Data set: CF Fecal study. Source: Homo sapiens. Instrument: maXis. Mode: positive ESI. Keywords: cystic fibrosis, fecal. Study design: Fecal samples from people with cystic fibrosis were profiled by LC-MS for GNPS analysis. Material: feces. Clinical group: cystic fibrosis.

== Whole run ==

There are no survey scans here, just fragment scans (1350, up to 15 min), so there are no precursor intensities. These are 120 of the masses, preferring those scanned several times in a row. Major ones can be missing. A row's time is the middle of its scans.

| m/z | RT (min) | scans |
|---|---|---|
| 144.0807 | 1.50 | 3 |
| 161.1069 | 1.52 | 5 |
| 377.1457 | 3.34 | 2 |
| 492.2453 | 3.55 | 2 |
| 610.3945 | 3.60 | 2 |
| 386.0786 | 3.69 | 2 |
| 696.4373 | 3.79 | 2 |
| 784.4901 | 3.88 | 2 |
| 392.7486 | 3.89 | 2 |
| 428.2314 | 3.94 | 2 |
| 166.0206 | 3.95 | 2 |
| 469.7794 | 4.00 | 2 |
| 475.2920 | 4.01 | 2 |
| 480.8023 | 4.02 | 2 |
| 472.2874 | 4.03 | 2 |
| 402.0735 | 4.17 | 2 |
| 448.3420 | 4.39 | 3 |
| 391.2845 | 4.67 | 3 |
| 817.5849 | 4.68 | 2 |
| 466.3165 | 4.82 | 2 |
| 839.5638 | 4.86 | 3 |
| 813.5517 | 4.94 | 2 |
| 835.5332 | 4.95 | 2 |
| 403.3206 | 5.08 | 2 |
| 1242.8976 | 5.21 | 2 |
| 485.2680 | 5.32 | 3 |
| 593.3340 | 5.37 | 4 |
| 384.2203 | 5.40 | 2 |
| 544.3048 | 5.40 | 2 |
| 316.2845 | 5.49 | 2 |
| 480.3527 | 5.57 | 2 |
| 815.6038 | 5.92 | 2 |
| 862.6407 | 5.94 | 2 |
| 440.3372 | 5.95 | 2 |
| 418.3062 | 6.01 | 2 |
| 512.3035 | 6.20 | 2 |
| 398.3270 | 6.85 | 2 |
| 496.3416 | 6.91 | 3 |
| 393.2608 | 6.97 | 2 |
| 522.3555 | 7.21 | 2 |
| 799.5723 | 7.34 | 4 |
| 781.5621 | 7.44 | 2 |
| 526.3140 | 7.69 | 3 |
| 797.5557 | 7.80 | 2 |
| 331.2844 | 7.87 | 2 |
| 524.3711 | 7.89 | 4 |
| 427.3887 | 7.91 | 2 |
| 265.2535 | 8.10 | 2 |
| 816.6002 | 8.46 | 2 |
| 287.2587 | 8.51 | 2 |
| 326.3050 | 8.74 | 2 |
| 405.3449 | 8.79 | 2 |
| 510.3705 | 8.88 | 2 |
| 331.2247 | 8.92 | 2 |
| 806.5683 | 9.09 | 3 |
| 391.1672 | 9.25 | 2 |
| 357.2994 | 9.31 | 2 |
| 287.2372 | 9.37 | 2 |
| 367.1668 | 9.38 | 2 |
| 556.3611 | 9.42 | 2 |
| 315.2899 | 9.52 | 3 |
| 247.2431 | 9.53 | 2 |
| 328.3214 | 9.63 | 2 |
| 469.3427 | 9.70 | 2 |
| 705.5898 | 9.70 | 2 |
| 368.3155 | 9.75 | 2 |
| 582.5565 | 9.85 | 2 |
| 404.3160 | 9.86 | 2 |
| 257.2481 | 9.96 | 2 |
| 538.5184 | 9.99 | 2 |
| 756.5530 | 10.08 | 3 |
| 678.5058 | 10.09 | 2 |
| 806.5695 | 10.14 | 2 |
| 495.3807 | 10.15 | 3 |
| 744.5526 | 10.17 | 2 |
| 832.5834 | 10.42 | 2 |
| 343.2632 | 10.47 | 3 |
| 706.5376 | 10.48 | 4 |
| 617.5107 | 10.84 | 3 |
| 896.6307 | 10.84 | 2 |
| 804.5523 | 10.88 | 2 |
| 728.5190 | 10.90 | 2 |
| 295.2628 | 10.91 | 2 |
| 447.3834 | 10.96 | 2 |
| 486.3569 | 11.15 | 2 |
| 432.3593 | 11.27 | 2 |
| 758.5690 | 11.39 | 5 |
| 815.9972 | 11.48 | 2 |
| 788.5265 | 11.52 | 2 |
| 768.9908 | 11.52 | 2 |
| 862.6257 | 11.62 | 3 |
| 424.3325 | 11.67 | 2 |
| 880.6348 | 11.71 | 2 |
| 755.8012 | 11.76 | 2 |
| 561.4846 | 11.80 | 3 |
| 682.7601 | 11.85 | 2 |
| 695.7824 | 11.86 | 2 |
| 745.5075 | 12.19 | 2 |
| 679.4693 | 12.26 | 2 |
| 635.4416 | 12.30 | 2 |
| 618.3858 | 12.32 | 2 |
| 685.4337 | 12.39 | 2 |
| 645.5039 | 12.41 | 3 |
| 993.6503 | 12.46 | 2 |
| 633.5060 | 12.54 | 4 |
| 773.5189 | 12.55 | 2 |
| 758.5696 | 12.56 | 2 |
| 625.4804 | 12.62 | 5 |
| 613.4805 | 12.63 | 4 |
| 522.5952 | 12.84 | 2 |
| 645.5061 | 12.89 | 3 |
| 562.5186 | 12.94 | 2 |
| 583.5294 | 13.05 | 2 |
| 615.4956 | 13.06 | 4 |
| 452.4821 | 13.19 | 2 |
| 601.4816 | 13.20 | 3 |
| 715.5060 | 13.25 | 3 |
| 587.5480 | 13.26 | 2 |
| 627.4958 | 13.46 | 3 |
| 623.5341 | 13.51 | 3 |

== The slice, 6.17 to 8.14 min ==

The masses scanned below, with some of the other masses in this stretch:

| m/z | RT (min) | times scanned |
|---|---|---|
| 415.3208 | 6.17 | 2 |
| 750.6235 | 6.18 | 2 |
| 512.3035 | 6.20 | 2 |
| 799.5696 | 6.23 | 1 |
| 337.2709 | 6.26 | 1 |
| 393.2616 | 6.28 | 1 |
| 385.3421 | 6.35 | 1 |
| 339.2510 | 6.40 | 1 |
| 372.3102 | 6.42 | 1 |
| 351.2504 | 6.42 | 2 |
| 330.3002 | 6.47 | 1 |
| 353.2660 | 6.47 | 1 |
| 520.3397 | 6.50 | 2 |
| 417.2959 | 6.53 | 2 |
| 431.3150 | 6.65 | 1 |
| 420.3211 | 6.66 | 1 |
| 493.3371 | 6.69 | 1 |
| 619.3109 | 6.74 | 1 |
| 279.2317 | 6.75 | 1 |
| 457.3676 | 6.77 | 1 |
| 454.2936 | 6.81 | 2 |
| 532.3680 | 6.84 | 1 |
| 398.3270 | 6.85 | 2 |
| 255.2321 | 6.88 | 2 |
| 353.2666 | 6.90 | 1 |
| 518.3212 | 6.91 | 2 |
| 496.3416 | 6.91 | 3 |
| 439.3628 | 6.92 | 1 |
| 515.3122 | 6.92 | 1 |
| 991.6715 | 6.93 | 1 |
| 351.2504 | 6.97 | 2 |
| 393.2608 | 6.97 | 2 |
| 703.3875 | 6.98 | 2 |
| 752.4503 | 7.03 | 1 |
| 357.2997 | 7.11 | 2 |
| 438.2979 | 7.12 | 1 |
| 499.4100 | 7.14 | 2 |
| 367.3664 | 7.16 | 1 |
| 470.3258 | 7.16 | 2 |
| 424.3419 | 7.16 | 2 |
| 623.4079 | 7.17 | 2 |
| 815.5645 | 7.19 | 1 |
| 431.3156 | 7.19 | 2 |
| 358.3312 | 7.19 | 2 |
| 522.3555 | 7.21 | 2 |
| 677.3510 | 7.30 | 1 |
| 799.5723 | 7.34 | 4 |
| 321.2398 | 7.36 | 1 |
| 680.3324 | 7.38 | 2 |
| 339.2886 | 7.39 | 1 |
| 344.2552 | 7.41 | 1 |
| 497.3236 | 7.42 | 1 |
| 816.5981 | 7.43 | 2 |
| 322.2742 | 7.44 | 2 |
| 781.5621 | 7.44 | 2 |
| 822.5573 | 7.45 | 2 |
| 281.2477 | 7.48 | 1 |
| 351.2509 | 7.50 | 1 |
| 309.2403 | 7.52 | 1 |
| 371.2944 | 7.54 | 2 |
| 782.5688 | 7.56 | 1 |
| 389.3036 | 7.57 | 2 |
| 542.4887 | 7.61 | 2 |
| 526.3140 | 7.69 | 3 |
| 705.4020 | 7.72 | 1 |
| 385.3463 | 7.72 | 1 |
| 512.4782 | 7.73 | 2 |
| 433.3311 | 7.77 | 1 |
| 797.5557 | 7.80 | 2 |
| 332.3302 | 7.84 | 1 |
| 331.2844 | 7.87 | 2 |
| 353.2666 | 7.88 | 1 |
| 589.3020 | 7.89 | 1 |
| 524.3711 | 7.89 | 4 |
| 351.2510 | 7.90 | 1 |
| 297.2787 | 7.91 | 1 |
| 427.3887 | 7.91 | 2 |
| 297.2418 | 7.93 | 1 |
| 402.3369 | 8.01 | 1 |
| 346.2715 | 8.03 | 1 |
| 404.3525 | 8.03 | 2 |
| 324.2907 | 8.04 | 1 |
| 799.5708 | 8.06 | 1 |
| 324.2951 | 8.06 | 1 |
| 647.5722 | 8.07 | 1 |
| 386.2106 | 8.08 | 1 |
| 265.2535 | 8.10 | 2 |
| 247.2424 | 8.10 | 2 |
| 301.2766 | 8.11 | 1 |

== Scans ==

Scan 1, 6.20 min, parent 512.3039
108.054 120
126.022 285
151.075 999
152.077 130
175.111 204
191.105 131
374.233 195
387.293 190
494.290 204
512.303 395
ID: Likely formula C27H45NO6S ([M+H]+, ion C27H46NO6S+). (p = 0.81).
Fragment ions:
- 126.022 C2H8NO3S+
- 151.075 C9H11O2+
- 175.111 C12H15O+
- 387.293 C22H43O3S+ loss of C5H3NO3
- 512.303 precursor
Ranked candidates for C27H45NO6S [M+H]+:
- Cc1c(O)cc2c(c1C)OC(C)(CCCC(C)CCCC(C)CCC(=O)NCCS(=O)(=O)O)CC2 (in silico) (0.17)
- something else (0.83)

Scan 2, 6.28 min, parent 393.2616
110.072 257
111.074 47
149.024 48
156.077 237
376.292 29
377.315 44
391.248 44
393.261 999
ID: Ranked ion formulas (unconfirmed): C23H37O5+ 0.22.

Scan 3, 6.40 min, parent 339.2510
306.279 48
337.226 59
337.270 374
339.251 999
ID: Best ion formula, uncertain: C18H36NaO4+.

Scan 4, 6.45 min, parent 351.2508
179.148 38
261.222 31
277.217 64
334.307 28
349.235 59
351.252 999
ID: Best ion formula, uncertain: C19H36NaO4+.

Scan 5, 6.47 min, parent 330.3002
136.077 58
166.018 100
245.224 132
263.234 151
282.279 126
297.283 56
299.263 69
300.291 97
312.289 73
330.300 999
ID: The ion is C19H40NO3+.

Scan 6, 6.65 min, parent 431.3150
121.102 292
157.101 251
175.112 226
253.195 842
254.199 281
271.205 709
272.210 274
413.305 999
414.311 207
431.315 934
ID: Low-mass fragments fit 157.101 C12H13+.

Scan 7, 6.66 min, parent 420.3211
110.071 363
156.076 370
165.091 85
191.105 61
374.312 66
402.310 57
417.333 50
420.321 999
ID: A weak lead: FA 18:1 amide of histidine, C24H41N3O3, [M+H]+. (p = 0.51).
Fragment ions:
- 110.071 C5H8N3+
- 156.076 C6H10N3O2+
- 165.091 C10H13O2+
- 191.105 C10H13N3O+•
- 402.310 C24H40N3O2+ loss of H2O
- 420.321 precursor

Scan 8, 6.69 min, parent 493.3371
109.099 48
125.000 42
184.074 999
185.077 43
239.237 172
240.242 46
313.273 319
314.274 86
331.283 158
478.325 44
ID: Mass differences fit C6H10O5 to 331.283, C6H12O6 to 313.273.

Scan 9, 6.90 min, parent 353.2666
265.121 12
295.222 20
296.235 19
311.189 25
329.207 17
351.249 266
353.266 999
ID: Best ion formula, uncertain: C19H38NaO4+.

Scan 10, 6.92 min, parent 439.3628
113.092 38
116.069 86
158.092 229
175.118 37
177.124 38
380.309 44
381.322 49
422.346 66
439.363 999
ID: A weak lead: FA 18:1 amide of arginine, C24H46N4O3, [M+H]+. (p = 0.66).
Fragment ions:
- 158.092 C6H12N3O2+
- 175.118 C6H15N4O2+
- 177.124 C7H17N2O3+
- 381.322 C21H41N4O2+ loss of C3H6O
- 439.363 precursor

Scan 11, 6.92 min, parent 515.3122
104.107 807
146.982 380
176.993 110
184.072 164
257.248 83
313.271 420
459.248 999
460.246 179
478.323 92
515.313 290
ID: Mass differences fit C4H8 to 459.248. Low-mass fragments fit 104.107 C5H14NO+.

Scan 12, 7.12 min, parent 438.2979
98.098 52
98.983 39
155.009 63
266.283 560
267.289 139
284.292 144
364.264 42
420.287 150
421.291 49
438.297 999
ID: Mass differences fit H2O to 420.287. Ranked ion formulas (unconfirmed): C23H40N3O5+ 0.10. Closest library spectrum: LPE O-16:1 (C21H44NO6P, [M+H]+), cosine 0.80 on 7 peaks; too weak to name it.

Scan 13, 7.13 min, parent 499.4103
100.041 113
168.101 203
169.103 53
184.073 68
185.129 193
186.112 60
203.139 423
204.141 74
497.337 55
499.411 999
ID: Ranked ion formulas (unconfirmed): C28H55N2O5+ 0.25.

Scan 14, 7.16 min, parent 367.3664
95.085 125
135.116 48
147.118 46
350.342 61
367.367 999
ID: Best ion formula, uncertain: C23H47N2O+. (p = 0.53).
Fragment ions:
- 95.085 C7H11+
- 135.116 C10H15+
- 147.118 C11H15+
- 350.342 C23H44NO+ loss of NH3
- 367.367 precursor

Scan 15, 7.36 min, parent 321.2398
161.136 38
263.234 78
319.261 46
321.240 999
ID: The ion is C18H34NaO3+.

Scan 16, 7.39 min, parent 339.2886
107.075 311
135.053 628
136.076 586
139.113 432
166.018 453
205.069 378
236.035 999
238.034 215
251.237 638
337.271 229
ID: Low-mass fragments fit 136.076 C8H10NO+.

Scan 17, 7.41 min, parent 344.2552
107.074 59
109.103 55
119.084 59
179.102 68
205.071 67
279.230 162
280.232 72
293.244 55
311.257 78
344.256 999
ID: The ion is C20H35NNaO2+. Another ion of the same compound would help confirm this.

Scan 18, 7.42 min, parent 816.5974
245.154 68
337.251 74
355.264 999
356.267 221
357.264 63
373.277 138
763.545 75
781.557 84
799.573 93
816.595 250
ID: Best ion formula, uncertain: C48H82NO9+. (p = 0.72).
Fragment ions:
- 245.154 C16H21O2+
- 337.251 C24H33O+
- 355.264 C24H35O2+
- 357.264 C20H37O5+
- 373.277 C27H35N+•
- 763.545 C48H75O7+ loss of 2 H2O + NH3
- 781.557 C48H77O8+ loss of H2O + NH3
- 799.573 C48H79O9+ loss of NH3
- 816.595 precursor
Ranked candidates for C48H78O9 [M+NH4]+:
- CC(CCC(=O)OC1CCC2(C)C(C1)CC(O)C1C2CC(O)C2(C)C(C(C)CCC(=O)O)CCC12)C1CCC2C3C(O)CC4CC(O)CCC4(C)C3CC(O)C12C (0.26)
- CC(CCC(=O)OC(=O)CCC(C)C1CCC2C3C(O)CC4CC(O)CCC4(C)C3CC(O)C12C)C1CCC2C3C(O)CC4CC(O)CCC4(C)C3CC(O)C12C (0.09)
- CC(CCC(=O)O)C1CCC2C3C(O)CC4CCCC(C5CC(O)CC6CC(O)C7C8CCC(C(C)CCC(=O)O)C8(C)C(O)CC7C65C)C4(C)C3CC(O)C12C (0.06)
- something else (0.59)

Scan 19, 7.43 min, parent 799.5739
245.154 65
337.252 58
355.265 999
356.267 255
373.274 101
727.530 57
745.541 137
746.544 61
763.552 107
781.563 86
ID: Best ion formula, uncertain: C48H79O9+.

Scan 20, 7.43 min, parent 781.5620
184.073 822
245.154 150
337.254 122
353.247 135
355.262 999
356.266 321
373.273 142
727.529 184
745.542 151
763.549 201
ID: Mass differences fit H2O to 763.549, 2 H2O to 745.542, 3 H2O to 727.529.

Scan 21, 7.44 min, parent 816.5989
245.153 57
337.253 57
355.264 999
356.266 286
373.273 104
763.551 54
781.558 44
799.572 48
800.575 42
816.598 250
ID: Likely formula C48H78O9 ([M+NH4]+, ion C48H82NO9+). (p = 0.71).
Fragment ions:
- 245.153 C16H21O2+
- 337.253 C24H33O+
- 355.264 C24H35O2+
- 373.273 C24H37O3+
- 763.551 C48H75O7+ loss of 2 H2O + NH3
- 781.558 C48H77O8+ loss of H2O + NH3
- 799.572 C48H79O9+ loss of NH3
- 816.598 precursor
Ranked candidates for C48H78O9 [M+NH4]+:
- CC(CCC(=O)OC1CCC2(C)C(C1)CC(O)C1C2CC(O)C2(C)C(C(C)CCC(=O)O)CCC12)C1CCC2C3C(O)CC4CC(O)CCC4(C)C3CC(O)C12C (0.27)
- CC(CCC(=O)OC(=O)CCC(C)C1CCC2C3C(O)CC4CC(O)CCC4(C)C3CC(O)C12C)C1CCC2C3C(O)CC4CC(O)CCC4(C)C3CC(O)C12C (0.09)
- CC(CCC(=O)O)C1CCC2C3C(O)CC4CCCC(C5CC(O)CC6CC(O)C7C8CCC(C(C)CCC(=O)O)C8(C)C(O)CC7C65C)C4(C)C3CC(O)C12C (0.06)
- something else (0.58)

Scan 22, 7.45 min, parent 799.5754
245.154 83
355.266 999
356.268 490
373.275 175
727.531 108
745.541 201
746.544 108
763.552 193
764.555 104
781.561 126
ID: Best ion formula, uncertain: C48H79O9+.

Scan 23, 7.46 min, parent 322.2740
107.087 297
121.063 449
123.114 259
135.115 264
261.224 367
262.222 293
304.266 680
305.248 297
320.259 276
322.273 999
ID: The ion is C20H36NO2+.

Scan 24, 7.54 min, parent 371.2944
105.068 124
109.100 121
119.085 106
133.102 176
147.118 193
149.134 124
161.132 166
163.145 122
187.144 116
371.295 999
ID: The ion is C25H39O2+. A better scan would help confirm this.

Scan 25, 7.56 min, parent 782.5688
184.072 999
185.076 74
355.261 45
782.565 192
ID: Likely formula C44H80NO8P ([M+H]+, ion C44H81NO8P+). (p = 0.93).
Fragment ions:
- 184.072 C5H15NO4P+
- 782.565 precursor

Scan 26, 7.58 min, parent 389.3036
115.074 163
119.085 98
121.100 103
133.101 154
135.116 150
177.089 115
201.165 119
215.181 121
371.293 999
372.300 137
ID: Likely formula C25H40O3 ([M+H]+, ion C25H41O3+). (p = 0.80).
Fragment ions:
- 119.085 C9H11+
- 121.100 C9H13+
- 133.101 C10H13+
- 371.293 C25H39O2+ loss of H2O
- 372.300 C25H40O2+•

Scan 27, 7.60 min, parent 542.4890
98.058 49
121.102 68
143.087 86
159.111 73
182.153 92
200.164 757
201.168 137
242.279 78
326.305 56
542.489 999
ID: Best ion formula, uncertain: C31H64N3O4+. (p = 0.58).
Fragment ions:
- 121.102 C9H13+
- 182.153 C11H20NO+
- 200.164 C11H22NO2+
- 326.305 C20H40NO2+
- 542.489 precursor

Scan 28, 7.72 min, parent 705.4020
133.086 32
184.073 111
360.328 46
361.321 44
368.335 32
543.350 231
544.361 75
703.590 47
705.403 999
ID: Mass differences fit C6H10O5 to 543.350. Low-mass fragments fit 133.086 C6H13O3+.

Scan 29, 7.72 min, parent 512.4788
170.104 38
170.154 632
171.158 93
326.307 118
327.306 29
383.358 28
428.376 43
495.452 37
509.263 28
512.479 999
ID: Best ion formula, uncertain: C30H62N3O3+. (p = 0.67).
Fragment ions:
- 170.154 C10H20NO+
- 326.307 C20H40NO2+ loss of C10H22N2O
- 495.452 C30H59N2O3+ loss of NH3
- 512.479 precursor

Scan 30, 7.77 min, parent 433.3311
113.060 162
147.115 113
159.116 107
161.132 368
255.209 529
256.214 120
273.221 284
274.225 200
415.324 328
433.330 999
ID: Best ion formula, uncertain: C27H45O4+. The call may need more than this one scan.

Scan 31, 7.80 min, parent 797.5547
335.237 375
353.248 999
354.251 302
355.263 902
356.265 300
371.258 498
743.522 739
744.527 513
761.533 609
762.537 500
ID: Best ion formula, uncertain: C48H77O9+. (p = 0.55).
Fragment ions:
- 335.237 C24H31O+
- 353.248 C24H33O2+
- 355.263 C24H35O2+
- 371.258 C24H35O3+
- 743.522 C48H71O6+ loss of 3 H2O
- 744.527 C48H72O6+•
- 761.533 C48H73O7+ loss of 2 H2O
Ranked candidates for C48H76O9 [M+H]+:
- CC(CCC(=O)OC1CCC2(C)C(C1)CC(O)C1C2CC(O)C2(C)C(C(C)CCC(=O)O)CCC12)C1CCC2C3C(=O)CC4CC(O)CCC4(C)C3CC(O)C12C (in silico) (0.19)
- something else (0.81)

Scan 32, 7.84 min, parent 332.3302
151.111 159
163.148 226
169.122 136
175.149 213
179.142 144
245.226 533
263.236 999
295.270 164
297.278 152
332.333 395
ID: Best ion formula, uncertain: C23H42N+. Much of the strong signal is not assigned to this ion.

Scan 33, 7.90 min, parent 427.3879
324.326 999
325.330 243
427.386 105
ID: Tentatively carboxymethyl-dimethyl-[3-(octadecanoylamino)propyl]azanium, CCCCCCCCCCCCCCCCCC(=O)NCCC[N+](C)(C)CC(=O)[O-] or a related isomer (C25H50N2O3, [M+H]+). (p = 0.69).
Fragment ions:
- 324.326 C21H42NO+ loss of C4H9NO2
- 427.386 precursor

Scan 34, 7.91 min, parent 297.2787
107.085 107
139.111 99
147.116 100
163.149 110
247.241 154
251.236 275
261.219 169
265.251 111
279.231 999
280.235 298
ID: Best ion formula, uncertain: C19H37O2+. Much of the strong signal is not assigned to this ion.

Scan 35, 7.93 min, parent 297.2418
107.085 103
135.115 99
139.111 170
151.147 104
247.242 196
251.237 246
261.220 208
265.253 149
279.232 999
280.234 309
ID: Likely formula C18H32O3 ([M+H]+, ion C18H33O3+). (p = 0.84).
Fragment ions:
- 107.085 C8H11+ loss of C10H22O3
- 139.111 C9H15O+ loss of C9H18O2
- 251.237 C17H31O+ loss of CH2O2
- 261.220 C18H29O+ loss of 2 H2O
- 279.232 C18H31O2+ loss of H2O

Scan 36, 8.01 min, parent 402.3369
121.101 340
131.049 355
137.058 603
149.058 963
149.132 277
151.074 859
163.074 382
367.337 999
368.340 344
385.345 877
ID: The ion is C26H44NO2+.

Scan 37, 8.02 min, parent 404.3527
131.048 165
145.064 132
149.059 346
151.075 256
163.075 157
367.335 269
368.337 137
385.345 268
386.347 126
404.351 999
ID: The ion is C26H46NO2+.

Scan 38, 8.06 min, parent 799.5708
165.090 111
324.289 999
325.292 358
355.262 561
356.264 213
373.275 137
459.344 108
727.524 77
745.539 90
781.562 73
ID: Best ion formula, uncertain: C48H79O9+.

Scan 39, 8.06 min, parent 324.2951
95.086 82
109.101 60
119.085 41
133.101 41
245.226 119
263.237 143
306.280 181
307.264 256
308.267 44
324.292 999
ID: Low-mass fragments fit 119.085 C9H11+, 109.101 C8H13+, 95.086 C7H11+.

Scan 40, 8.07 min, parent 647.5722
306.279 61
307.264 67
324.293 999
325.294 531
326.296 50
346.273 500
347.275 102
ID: Best ion formula, uncertain: C40H75N2O4+.

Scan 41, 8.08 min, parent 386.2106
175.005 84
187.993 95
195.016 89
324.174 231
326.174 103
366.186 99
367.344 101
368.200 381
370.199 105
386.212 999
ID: Mass differences fit H2O to 368.200.

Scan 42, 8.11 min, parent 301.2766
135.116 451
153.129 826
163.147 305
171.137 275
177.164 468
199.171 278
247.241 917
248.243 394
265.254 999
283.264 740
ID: Unassigned.

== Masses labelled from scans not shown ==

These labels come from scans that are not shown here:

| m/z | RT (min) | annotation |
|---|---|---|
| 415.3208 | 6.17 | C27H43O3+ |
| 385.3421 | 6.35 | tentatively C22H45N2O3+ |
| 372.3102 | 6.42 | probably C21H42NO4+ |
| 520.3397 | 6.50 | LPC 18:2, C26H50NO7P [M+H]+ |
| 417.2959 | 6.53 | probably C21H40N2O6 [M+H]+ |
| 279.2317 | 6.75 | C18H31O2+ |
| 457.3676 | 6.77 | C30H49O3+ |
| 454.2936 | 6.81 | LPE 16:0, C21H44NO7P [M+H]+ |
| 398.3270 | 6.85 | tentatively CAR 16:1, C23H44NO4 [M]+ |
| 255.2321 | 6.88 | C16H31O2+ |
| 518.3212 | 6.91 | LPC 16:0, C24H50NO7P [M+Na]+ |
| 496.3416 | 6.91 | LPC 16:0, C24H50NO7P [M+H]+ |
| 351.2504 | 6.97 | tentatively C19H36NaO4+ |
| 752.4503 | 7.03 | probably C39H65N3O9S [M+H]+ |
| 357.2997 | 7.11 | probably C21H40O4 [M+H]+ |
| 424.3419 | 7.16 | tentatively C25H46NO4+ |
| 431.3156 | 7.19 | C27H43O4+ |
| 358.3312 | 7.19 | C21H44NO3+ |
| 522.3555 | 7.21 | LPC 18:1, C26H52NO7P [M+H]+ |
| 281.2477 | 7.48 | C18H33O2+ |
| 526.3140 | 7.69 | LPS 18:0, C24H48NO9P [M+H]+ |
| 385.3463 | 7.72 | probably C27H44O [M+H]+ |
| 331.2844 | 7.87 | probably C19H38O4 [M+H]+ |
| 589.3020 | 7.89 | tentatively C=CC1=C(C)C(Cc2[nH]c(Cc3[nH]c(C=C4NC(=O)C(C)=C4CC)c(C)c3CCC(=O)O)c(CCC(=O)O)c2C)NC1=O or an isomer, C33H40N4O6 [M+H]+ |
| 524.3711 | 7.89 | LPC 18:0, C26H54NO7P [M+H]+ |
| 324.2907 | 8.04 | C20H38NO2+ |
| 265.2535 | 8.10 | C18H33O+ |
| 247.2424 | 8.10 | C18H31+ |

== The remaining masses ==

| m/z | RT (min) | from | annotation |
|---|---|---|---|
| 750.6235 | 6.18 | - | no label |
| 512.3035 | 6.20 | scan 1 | probably C27H45NO6S [M+H]+ |
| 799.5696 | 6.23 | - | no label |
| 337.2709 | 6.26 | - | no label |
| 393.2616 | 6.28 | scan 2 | no label |
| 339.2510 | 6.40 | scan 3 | tentatively C18H36NaO4+ |
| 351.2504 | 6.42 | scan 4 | tentatively C19H36NaO4+ |
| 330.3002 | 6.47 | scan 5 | probably C19H40NO3+ |
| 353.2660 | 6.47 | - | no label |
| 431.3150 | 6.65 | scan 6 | no label |
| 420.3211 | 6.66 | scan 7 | tentatively FA 18:1 amide of histidine, C24H41N3O3 [M+H]+ |
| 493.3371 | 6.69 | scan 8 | no label |
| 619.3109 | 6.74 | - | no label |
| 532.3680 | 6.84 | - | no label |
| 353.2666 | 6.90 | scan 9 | tentatively C19H38NaO4+ |
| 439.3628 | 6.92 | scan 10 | tentatively FA 18:1 amide of arginine, C24H46N4O3 [M+H]+ |
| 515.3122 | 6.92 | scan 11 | no label |
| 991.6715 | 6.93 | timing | probably [2M+H]+ of the molecule that gives 518.3212 (LPC 16:0) |
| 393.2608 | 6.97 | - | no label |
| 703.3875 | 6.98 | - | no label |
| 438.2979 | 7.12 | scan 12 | no label |
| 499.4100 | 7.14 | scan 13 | no label |
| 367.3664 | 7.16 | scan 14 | tentatively C23H47N2O+ |
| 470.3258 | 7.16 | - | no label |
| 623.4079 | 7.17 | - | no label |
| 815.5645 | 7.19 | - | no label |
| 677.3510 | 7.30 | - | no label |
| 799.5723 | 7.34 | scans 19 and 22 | tentatively C48H79O9+ |
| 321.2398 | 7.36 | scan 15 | probably C18H34NaO3+ |
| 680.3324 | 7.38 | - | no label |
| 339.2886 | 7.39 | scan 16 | no label |
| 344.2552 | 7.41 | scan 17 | probably C20H35NNaO2+ |
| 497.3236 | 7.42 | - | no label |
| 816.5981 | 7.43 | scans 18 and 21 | probably C48H78O9 [M+NH4]+ |
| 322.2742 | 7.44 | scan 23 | probably C20H36NO2+ |
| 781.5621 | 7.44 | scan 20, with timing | probably [M+H-H2O]+ of the molecule that gives 816.5981 (C48H78O9) |
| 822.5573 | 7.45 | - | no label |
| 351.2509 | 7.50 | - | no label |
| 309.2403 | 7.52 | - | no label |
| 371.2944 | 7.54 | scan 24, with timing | probably [M+H-H2O]+ of the molecule that gives 389.3036 (C25H40O3) |
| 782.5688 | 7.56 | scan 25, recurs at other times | probably C44H80NO8P [M+H]+ (perhaps background, or a peak's tail) |
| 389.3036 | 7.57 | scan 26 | probably C25H40O3 [M+H]+ |
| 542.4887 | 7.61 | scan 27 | tentatively C31H64N3O4+ |
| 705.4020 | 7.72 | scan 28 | no label |
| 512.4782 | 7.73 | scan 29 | tentatively C30H62N3O3+ |
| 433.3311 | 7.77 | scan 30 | tentatively C27H45O4+ |
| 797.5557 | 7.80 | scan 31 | tentatively C48H77O9+ |
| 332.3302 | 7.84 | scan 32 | tentatively C23H42N+ (the spectrum may be mixed) |
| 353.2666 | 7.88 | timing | probably [M+Na]+ of the molecule that gives 331.2844 (C19H38O4) |
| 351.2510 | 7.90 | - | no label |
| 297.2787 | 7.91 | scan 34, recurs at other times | tentatively C19H37O2+ (the spectrum may be mixed) (perhaps background, or a peak's tail) |
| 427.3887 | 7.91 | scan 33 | tentatively carboxymethyl-dimethyl-[3-(octadecanoylamino)propyl]azanium or an isomer, C25H50N2O3 [M+H]+, usually a lab contaminant |
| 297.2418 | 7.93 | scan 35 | probably C18H32O3 [M+H]+ |
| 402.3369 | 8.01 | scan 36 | probably C26H44NO2+ |
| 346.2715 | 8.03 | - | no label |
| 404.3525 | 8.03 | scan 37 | probably C26H46NO2+ |
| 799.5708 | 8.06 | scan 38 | tentatively C48H79O9+ |
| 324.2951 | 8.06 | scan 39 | no label |
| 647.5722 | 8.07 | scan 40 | tentatively C40H75N2O4+ |
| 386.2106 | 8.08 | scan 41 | no label |
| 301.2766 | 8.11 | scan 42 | no label |

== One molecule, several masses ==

- At 6.91 min, 2 masses probably come from one molecule, LPC 16:0 (C24H50NO7P): 518.3212 [M+Na]+ and 991.6715 [2M+H]+.
- At 7.43 min, 2 masses probably come from one molecule, C48H78O9: 816.5981 [M+NH4]+ and 781.5621 [M+H-H2O]+.
- At 7.57 min, 2 masses probably come from one molecule, C25H40O3: 389.3036 [M+H]+ and 371.2944 [M+H-H2O]+.
- At 7.87 min, 2 masses probably come from one molecule, C19H38O4: 331.2844 [M+H]+ and 353.2666 [M+Na]+.